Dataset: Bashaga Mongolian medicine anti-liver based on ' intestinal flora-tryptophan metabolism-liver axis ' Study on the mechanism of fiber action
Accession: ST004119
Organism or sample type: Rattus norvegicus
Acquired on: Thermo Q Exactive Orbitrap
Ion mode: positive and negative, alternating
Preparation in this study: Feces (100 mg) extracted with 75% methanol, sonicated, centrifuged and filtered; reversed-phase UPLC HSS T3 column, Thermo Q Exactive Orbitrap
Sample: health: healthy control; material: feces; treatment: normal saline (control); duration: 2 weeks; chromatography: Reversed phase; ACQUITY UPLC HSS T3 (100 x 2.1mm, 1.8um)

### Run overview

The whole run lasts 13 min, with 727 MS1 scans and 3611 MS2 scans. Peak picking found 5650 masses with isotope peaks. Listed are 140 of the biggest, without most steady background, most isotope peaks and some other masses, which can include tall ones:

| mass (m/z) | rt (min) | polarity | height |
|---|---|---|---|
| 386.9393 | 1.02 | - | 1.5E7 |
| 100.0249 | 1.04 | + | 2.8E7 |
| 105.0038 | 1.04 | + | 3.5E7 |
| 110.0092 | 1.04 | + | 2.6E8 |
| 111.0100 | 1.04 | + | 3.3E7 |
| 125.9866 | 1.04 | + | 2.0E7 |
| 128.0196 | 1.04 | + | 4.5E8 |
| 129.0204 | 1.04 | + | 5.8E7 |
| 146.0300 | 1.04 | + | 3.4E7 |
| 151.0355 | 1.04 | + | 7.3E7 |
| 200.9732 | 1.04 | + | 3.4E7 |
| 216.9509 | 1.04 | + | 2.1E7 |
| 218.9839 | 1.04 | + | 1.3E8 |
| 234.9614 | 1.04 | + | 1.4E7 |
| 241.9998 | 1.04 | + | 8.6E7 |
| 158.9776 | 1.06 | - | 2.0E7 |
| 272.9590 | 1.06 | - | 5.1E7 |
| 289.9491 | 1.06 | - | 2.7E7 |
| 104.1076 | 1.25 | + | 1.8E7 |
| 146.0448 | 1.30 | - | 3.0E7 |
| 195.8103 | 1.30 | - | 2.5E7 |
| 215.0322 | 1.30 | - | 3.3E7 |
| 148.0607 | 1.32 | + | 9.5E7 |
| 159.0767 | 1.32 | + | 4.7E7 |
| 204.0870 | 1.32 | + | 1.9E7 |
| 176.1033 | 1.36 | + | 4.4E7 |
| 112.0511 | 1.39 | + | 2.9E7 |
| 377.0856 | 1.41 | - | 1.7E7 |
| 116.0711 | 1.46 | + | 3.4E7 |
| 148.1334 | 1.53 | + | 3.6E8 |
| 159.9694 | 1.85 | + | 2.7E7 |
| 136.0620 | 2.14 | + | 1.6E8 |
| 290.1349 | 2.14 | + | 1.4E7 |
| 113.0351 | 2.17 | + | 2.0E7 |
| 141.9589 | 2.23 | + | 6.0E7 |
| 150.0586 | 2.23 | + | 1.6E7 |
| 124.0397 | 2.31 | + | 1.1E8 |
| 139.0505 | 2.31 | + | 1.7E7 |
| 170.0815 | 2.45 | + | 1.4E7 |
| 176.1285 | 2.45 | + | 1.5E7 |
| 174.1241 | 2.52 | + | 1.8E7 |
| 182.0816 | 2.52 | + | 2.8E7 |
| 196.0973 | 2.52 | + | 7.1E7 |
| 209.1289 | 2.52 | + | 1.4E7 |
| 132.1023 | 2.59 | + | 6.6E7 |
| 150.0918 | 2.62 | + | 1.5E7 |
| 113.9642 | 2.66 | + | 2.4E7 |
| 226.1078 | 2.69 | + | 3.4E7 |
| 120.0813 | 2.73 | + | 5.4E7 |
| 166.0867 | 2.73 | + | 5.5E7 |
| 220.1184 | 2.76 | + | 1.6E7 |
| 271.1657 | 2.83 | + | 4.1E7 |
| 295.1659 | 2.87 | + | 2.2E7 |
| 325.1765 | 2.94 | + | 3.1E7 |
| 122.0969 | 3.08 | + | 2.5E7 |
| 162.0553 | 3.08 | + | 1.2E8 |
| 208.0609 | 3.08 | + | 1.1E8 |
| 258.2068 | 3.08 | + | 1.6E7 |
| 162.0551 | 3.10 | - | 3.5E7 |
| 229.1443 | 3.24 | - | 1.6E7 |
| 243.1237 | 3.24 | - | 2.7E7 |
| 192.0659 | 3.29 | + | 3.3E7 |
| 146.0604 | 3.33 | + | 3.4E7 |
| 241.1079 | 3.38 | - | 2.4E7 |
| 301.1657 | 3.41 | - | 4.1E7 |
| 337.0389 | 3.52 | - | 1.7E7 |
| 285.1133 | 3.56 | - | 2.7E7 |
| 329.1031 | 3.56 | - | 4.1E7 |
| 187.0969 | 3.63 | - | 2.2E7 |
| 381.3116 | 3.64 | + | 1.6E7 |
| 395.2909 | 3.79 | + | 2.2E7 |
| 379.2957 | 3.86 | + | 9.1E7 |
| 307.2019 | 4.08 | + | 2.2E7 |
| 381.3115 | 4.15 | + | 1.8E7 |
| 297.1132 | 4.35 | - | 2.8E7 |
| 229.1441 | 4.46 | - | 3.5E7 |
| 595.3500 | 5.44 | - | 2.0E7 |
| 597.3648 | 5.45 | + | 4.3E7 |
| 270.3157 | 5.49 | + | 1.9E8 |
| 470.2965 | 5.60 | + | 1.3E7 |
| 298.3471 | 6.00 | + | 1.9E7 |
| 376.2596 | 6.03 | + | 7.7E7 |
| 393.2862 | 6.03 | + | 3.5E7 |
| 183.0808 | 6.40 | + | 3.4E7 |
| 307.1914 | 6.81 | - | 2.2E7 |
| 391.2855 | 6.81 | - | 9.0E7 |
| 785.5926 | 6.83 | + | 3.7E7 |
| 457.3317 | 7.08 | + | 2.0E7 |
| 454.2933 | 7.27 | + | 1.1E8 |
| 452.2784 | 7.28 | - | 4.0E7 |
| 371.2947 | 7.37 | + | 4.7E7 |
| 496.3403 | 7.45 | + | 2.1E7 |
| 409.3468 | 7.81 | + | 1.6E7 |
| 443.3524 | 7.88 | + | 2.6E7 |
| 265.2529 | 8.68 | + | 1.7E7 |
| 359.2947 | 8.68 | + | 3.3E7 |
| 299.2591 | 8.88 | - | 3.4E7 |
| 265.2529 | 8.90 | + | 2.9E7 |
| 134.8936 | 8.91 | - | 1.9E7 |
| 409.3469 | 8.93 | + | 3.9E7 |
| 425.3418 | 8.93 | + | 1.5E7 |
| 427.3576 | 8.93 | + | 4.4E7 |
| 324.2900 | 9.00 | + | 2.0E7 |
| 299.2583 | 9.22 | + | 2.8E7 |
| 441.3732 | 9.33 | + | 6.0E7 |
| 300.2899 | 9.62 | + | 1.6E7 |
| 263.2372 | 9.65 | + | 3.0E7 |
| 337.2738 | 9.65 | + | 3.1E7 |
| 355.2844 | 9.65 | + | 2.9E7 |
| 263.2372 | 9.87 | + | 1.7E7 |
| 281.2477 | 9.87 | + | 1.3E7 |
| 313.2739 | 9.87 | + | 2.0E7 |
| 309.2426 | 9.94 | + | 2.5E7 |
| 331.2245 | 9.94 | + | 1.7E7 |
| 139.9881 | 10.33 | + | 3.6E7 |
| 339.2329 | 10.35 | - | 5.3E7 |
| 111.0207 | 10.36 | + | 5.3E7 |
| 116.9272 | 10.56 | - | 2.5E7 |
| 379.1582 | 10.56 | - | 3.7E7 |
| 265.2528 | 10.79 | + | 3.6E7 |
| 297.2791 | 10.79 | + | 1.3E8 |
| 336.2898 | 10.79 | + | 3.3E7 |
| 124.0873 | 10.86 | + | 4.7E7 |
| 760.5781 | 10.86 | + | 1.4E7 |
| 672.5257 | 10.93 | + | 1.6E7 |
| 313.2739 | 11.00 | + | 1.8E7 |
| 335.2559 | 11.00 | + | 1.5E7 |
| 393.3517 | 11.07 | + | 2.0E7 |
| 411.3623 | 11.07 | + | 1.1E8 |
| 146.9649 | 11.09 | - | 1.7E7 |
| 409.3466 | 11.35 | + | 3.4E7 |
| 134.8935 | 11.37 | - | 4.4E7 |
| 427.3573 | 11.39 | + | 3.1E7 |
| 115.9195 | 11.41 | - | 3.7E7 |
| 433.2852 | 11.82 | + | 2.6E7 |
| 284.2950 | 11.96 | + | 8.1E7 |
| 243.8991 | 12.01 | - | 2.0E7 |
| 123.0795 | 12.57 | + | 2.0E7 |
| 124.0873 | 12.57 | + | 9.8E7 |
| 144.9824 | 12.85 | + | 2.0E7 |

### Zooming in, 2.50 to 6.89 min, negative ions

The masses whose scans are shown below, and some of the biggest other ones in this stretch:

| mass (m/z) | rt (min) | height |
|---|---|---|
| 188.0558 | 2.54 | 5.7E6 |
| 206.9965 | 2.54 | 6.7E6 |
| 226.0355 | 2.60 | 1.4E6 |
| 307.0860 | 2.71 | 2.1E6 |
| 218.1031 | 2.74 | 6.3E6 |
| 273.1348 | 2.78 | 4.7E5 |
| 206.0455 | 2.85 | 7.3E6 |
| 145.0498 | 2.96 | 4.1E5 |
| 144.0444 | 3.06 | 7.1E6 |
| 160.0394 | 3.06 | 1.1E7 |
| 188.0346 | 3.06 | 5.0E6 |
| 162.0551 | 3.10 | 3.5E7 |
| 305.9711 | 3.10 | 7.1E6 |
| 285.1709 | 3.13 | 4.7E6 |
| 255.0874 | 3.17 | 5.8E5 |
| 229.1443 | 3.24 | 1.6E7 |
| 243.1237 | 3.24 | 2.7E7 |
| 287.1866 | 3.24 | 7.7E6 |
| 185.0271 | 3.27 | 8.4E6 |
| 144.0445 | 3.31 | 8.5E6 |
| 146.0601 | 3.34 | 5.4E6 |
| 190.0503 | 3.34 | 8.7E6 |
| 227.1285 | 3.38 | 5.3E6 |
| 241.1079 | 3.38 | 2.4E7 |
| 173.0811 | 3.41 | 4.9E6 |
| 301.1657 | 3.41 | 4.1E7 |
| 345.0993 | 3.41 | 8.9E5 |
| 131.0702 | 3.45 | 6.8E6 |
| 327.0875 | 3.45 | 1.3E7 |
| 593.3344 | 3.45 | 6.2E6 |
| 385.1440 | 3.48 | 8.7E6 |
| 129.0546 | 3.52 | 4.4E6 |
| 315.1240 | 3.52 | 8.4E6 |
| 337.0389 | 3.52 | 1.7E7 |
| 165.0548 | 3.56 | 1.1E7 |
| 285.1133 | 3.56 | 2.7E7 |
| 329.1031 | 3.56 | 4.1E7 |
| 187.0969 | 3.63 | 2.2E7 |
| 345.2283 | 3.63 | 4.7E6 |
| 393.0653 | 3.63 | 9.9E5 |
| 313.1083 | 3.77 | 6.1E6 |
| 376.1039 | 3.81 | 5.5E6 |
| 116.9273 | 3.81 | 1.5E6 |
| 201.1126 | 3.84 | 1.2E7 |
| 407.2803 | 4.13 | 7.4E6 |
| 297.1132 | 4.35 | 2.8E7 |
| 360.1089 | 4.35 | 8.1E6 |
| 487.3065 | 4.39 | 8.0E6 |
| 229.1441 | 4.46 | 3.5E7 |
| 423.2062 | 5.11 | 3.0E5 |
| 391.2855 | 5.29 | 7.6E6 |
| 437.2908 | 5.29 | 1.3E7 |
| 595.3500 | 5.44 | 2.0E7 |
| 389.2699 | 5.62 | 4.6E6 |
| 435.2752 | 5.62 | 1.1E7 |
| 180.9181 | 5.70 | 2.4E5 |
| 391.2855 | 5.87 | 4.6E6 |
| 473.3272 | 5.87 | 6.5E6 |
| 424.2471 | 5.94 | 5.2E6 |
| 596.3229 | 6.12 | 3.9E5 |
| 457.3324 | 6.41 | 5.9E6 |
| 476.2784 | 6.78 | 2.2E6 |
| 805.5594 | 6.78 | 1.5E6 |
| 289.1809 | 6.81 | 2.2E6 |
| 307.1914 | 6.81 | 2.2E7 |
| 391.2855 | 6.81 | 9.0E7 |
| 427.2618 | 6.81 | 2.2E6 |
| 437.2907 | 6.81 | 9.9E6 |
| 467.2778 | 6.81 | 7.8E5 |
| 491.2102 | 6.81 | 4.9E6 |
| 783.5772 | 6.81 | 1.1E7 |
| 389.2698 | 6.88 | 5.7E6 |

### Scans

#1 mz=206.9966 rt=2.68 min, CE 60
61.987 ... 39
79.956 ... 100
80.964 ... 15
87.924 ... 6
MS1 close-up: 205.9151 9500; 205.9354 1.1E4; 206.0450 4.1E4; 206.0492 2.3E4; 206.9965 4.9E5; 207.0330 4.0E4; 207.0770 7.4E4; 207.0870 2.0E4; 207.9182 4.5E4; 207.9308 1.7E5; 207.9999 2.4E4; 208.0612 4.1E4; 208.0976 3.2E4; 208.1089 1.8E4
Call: Ion formula probably C6H7O6S-.

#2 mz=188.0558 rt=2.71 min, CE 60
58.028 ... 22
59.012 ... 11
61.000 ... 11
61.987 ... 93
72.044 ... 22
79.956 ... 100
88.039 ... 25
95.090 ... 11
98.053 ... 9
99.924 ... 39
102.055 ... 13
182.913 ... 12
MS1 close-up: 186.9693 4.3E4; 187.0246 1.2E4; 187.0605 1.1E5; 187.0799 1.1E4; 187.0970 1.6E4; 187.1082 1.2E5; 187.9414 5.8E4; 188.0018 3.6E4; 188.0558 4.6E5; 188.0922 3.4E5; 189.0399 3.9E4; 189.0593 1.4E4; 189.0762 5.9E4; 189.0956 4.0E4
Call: Ion formula probably C7H10NO5-. A better scan would help confirm this. Some main peaks are unassigned, so the spectrum may be mixed.

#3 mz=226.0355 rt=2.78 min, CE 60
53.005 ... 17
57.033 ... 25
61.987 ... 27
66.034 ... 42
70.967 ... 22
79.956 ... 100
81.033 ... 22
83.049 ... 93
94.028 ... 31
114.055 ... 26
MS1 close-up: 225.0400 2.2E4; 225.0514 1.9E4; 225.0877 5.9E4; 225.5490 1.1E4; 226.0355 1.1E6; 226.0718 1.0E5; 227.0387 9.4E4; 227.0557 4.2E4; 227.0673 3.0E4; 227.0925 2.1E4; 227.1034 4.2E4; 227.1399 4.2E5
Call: Likely inorganic or metal-containing ion. A better scan would help confirm this.

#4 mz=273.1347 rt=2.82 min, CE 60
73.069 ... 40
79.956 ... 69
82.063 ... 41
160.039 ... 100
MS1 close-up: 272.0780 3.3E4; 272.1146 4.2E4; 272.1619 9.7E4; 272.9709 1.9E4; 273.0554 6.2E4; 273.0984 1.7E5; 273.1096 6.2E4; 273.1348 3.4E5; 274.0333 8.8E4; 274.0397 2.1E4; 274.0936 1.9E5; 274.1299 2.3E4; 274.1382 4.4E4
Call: Ion formula probably C13H21O6-. The spectrum may be mixed.

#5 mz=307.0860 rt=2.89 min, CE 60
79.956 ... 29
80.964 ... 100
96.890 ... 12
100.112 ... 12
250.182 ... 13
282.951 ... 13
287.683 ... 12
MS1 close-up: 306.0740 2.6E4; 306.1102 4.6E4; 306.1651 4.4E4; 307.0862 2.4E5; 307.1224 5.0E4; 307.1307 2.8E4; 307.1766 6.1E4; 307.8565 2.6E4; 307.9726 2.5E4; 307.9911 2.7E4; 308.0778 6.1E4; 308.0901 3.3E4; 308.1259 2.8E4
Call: Composition C12H19O7S-; not identified further. A better scan would help confirm this. Some main peaks are unassigned, so the spectrum may be mixed. The spectrum may be mixed.

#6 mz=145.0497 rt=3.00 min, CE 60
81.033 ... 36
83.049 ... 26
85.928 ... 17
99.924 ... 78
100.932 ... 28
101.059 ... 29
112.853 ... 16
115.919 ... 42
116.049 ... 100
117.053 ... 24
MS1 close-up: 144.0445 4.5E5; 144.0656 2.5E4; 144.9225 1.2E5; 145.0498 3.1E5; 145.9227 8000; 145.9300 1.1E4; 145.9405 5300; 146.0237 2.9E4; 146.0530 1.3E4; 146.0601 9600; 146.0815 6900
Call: Neutral losses: CO2 to 101.059, CH2O2 + H2O to 81.033. No formula scored well. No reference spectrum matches.

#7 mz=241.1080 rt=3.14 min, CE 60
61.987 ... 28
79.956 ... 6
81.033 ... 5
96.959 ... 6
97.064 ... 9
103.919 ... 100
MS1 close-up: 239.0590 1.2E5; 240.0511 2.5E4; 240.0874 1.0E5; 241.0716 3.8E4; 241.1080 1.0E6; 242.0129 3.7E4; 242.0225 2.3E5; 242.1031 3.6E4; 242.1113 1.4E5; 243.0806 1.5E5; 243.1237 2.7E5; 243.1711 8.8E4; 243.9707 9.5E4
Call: Likely inorganic or metal-containing ion.

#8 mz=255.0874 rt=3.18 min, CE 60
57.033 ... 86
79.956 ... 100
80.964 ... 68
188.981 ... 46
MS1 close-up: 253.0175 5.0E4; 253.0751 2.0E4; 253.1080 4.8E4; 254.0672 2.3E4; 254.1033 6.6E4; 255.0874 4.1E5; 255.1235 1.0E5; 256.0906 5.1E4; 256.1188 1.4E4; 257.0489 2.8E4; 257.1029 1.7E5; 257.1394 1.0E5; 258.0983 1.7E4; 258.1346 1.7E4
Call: Ion formula probably C12H15O6-. Some main peaks are unassigned, so the spectrum may be mixed.

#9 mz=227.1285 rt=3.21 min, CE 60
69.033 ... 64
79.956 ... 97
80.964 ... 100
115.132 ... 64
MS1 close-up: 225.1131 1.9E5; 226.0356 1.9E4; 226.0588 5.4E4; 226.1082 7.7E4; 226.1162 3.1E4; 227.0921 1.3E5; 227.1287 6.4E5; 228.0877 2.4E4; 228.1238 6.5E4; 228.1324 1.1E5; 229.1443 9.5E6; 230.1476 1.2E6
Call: Ion formula probably C12H19O4-. This ion alone may not settle the call. Some main peaks are unassigned, so the spectrum may be mixed.

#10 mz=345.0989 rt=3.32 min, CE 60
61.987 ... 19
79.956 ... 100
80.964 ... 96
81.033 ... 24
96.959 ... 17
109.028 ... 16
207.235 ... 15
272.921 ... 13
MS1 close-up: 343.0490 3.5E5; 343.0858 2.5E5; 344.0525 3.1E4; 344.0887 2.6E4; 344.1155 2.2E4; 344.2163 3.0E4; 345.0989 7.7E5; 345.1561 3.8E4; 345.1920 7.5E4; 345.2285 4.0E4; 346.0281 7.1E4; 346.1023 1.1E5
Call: Ion formula probably C18H17O7-. This ion alone may not settle the call. Some main peaks are unassigned, so the spectrum may be mixed.

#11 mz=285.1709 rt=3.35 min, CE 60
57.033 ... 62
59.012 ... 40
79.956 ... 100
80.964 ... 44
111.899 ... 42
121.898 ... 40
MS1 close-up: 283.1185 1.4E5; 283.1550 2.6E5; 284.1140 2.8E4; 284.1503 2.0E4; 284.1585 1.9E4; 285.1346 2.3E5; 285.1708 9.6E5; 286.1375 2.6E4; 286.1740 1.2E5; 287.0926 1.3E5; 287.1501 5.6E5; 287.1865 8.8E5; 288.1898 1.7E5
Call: Ion formula probably C15H25O5-. Some main peaks are unassigned, so the spectrum may be mixed.

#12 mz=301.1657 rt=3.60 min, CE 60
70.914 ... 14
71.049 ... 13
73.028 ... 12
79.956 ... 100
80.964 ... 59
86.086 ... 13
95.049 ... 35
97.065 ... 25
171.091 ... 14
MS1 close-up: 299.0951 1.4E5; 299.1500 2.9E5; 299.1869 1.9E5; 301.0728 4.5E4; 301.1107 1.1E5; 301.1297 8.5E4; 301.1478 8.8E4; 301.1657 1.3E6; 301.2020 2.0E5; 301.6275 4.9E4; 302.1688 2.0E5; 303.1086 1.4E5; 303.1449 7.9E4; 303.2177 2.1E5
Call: Composition C15H25O6-; not identified further. A better scan would help confirm this. Some main peaks are unassigned, so the spectrum may be mixed.

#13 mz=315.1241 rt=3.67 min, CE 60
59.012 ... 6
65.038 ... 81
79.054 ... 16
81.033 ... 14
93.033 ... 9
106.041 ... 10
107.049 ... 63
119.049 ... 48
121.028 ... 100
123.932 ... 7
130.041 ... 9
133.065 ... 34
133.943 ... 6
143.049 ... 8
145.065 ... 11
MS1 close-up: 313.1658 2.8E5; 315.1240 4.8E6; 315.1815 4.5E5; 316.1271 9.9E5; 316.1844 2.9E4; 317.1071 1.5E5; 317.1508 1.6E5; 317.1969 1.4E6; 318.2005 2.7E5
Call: Composition C18H19O5-; not identified further.

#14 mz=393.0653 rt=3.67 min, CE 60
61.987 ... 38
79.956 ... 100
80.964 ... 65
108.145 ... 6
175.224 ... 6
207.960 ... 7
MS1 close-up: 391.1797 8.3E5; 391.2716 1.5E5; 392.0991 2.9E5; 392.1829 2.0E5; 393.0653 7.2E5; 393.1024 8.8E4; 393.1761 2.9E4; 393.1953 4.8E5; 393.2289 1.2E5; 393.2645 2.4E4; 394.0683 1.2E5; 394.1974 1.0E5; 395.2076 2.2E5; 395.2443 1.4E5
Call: Likely inorganic or metal-containing ion. The spectrum may be mixed.

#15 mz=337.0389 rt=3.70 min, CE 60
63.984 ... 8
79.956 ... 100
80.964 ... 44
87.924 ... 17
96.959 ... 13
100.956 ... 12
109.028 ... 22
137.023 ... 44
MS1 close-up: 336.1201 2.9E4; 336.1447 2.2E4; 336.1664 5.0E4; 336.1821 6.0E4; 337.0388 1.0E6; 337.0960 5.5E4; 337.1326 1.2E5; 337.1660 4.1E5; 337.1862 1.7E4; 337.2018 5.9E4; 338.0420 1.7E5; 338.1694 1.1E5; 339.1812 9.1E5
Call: Ion C15H13O7S-, likely [M-H]- of C15H14O7S; structure open. Some main peaks are unassigned, so the spectrum may be mixed.

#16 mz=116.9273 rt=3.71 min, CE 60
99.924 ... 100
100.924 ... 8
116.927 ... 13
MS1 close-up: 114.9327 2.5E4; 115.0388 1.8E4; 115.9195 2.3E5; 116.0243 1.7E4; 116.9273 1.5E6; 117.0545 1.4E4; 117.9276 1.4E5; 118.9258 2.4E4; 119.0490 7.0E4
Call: Likely inorganic or metal-containing ion.

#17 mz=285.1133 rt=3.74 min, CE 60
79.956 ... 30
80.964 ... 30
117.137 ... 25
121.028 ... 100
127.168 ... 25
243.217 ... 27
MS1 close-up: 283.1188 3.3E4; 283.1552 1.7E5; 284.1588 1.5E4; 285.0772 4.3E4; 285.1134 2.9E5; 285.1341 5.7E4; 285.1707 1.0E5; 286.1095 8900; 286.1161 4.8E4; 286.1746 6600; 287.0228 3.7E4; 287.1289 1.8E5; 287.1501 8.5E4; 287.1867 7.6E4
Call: Ion formula probably C17H17O4-. Some main peaks are unassigned, so the spectrum may be mixed.

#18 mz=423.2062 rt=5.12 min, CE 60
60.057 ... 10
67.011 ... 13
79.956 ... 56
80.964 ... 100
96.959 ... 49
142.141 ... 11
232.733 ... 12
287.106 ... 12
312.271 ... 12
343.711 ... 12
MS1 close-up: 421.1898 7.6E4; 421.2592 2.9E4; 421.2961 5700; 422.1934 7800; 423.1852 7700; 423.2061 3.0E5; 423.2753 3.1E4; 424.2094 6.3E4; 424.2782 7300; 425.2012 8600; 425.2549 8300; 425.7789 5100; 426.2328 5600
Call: Ion formula probably C19H35O8S-. This ion alone may not settle the call.

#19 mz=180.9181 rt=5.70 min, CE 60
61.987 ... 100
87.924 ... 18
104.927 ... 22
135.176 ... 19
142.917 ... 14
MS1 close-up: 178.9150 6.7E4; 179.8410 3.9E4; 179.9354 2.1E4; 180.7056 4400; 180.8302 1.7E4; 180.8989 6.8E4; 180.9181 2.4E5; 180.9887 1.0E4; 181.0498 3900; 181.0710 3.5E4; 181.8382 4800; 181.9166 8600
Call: Likely inorganic or metal-containing ion.

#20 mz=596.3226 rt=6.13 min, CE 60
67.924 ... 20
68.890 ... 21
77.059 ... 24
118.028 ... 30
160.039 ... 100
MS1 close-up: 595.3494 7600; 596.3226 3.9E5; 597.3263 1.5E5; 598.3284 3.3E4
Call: Candidate ion formulas, none certain: C27H51NO11P- 0.11. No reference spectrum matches.

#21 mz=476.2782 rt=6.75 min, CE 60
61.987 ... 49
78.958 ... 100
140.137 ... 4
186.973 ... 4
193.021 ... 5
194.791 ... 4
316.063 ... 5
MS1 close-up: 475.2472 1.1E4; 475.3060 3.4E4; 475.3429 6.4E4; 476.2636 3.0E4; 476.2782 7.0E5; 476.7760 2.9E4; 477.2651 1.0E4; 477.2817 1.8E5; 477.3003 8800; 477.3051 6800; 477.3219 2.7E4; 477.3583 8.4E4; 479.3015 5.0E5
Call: Ion formula probably C23H43NO7P-.

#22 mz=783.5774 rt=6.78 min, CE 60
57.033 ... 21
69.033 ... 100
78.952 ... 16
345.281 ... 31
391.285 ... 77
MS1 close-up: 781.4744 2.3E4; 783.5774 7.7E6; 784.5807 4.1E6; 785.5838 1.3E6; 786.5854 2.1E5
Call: Composition C48H79O8-; not identified further. This ion alone may not settle the call.

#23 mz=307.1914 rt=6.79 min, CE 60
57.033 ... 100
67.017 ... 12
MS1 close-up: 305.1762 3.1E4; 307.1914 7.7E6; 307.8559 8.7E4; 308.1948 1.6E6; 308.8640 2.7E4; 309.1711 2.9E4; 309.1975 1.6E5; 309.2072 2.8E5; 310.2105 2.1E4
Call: Ion formula probably C18H27O4-. This ion alone may not settle the call.

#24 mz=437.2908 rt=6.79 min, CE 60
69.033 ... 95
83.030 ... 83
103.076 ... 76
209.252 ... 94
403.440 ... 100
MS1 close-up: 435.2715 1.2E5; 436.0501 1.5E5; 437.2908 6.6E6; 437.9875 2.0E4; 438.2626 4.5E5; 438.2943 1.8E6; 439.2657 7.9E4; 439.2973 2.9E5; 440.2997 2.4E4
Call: Ion formula probably C25H41O6-. This ion alone may not settle the call. Some main peaks are unassigned, so the spectrum may be mixed.

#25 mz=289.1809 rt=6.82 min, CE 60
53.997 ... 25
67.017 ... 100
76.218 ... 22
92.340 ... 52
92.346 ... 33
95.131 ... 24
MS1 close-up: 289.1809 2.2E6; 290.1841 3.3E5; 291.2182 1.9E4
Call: Ion formula probably C18H25O3-. A better scan would help confirm this. Some main peaks are unassigned, so the spectrum may be mixed.

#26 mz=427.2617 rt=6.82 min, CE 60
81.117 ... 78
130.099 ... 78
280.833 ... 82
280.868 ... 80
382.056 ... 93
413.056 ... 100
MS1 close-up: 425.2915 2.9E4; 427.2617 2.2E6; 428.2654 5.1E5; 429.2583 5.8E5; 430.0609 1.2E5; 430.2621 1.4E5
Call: Comes out with scan 24, and together they fit one molecule, C24H40O4, as [M+HCOO]- there and [M+Cl]- here. The ion is then C24H40ClO4-.

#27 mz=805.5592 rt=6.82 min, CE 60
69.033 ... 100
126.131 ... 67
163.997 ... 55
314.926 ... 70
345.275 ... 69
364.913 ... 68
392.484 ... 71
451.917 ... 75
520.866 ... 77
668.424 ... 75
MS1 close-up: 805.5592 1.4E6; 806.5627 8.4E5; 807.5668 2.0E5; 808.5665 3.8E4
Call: Elutes with scan 24, and the two masses fit one molecule, C24H40O4, as [M+HCOO]- there and [2M+Na-2H]- here. The ion is then C48H78NaO8-.

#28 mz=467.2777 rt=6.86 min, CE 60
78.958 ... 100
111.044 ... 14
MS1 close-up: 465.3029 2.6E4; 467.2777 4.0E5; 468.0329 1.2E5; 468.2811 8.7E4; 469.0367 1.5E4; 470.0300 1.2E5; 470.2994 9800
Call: Ion formula probably C22H44O8P-. A better scan would help confirm this.

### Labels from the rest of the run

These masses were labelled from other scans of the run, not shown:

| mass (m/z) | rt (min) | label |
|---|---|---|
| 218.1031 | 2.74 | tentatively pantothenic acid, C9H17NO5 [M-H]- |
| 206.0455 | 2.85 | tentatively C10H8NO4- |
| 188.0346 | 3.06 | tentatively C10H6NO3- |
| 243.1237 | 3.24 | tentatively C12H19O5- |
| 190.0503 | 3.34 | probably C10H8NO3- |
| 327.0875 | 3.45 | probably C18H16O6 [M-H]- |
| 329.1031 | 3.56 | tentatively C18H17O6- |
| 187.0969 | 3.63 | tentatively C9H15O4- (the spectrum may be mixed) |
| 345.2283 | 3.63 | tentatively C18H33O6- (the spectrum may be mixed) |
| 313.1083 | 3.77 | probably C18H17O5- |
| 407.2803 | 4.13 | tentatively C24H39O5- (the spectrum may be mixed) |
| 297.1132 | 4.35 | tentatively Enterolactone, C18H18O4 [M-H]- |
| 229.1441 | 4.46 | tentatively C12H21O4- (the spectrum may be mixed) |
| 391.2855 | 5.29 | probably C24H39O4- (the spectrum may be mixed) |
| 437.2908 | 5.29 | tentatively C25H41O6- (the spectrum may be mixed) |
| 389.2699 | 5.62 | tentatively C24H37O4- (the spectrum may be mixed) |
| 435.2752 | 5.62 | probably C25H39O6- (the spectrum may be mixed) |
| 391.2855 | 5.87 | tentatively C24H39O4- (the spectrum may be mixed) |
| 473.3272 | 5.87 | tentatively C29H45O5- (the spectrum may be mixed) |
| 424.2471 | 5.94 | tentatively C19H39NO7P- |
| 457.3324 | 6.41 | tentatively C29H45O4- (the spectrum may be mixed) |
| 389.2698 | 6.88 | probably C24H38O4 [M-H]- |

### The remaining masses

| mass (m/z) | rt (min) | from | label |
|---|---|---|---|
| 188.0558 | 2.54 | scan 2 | tentatively C7H10NO5- (the spectrum may be mixed) |
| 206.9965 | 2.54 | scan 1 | tentatively C6H7O6S- |
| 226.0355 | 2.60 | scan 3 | probably an inorganic or metal-containing ion |
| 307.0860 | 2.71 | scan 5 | probably C12H19O7S- (the spectrum may be mixed) |
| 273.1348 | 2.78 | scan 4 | tentatively C13H21O6- (the spectrum may be mixed) |
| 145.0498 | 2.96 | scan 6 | not assigned |
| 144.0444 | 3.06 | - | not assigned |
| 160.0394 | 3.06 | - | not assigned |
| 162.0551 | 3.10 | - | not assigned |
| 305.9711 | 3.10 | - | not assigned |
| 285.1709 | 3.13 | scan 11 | tentatively C15H25O5- (the spectrum may be mixed) |
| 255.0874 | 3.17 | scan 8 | tentatively C12H15O6- (the spectrum may be mixed) |
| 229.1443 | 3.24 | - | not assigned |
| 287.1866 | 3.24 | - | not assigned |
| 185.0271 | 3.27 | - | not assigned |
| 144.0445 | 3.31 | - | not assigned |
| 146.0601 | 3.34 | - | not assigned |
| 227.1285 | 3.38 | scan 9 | tentatively C12H19O4- (the spectrum may be mixed) |
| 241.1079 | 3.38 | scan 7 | probably an inorganic or metal-containing ion |
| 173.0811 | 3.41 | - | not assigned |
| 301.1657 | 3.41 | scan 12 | probably C15H25O6- (the spectrum may be mixed) |
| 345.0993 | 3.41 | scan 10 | tentatively C18H17O7- (the spectrum may be mixed) |
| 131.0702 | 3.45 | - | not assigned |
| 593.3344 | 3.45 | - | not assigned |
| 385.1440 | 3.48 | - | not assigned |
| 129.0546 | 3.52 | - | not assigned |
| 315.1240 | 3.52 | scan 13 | probably C18H19O5- |
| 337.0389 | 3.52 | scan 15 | probably C15H14O7S [M-H]- (the spectrum may be mixed) |
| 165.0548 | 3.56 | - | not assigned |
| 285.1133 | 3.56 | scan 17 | tentatively C17H17O4- (the spectrum may be mixed) |
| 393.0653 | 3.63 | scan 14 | probably an inorganic or metal-containing ion |
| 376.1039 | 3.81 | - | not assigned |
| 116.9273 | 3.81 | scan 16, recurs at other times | probably an inorganic or metal-containing ion (perhaps background, or a peak's tail) |
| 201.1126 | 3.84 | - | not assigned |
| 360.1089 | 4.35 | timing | probably [M+NO3]- of the molecule that gives 297.1132 (tentatively Enterolactone) |
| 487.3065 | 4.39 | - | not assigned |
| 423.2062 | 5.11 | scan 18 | tentatively C19H35O8S- |
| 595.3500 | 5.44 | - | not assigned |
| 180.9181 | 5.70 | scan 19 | probably an inorganic or metal-containing ion |
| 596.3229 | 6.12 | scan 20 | not assigned |
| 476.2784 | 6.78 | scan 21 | tentatively C23H43NO7P- |
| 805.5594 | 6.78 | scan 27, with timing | probably [2M+Na-2H]- of the molecule that gives 437.2907 (tentatively C24H40O4) |
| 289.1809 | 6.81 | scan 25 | tentatively C18H25O3- (the spectrum may be mixed) |
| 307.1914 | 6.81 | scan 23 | tentatively C18H27O4- |
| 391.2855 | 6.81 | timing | probably [M-H]- of the molecule that gives 437.2907 (tentatively C24H40O4) |
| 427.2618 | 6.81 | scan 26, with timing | probably [M+Cl]- of the molecule that gives 437.2907 (tentatively C24H40O4) |
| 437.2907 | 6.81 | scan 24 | tentatively C25H41O6- (the spectrum may be mixed), which with 391.2855, 427.2618, 783.5772 and 805.5594 fits [M+HCOO]- of C24H40O4 |
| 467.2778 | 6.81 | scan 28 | tentatively C22H44O8P- |
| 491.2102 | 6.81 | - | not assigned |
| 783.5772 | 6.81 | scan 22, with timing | probably [2M-H]- of the molecule that gives 437.2907 (tentatively C24H40O4) |

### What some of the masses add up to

- At 4.35 min, 2 masses probably come from one molecule, tentatively Enterolactone (C18H18O4): 297.1132 [M-H]- and 360.1089 [M+NO3]-.
- At 6.81 min, 5 masses probably come from one molecule, C24H40O4: 437.2907 [M+HCOO]-, 391.2855 [M-H]-, 427.2618 [M+Cl]-, 783.5772 [2M-H]- and 805.5594 [2M+Na-2H]-.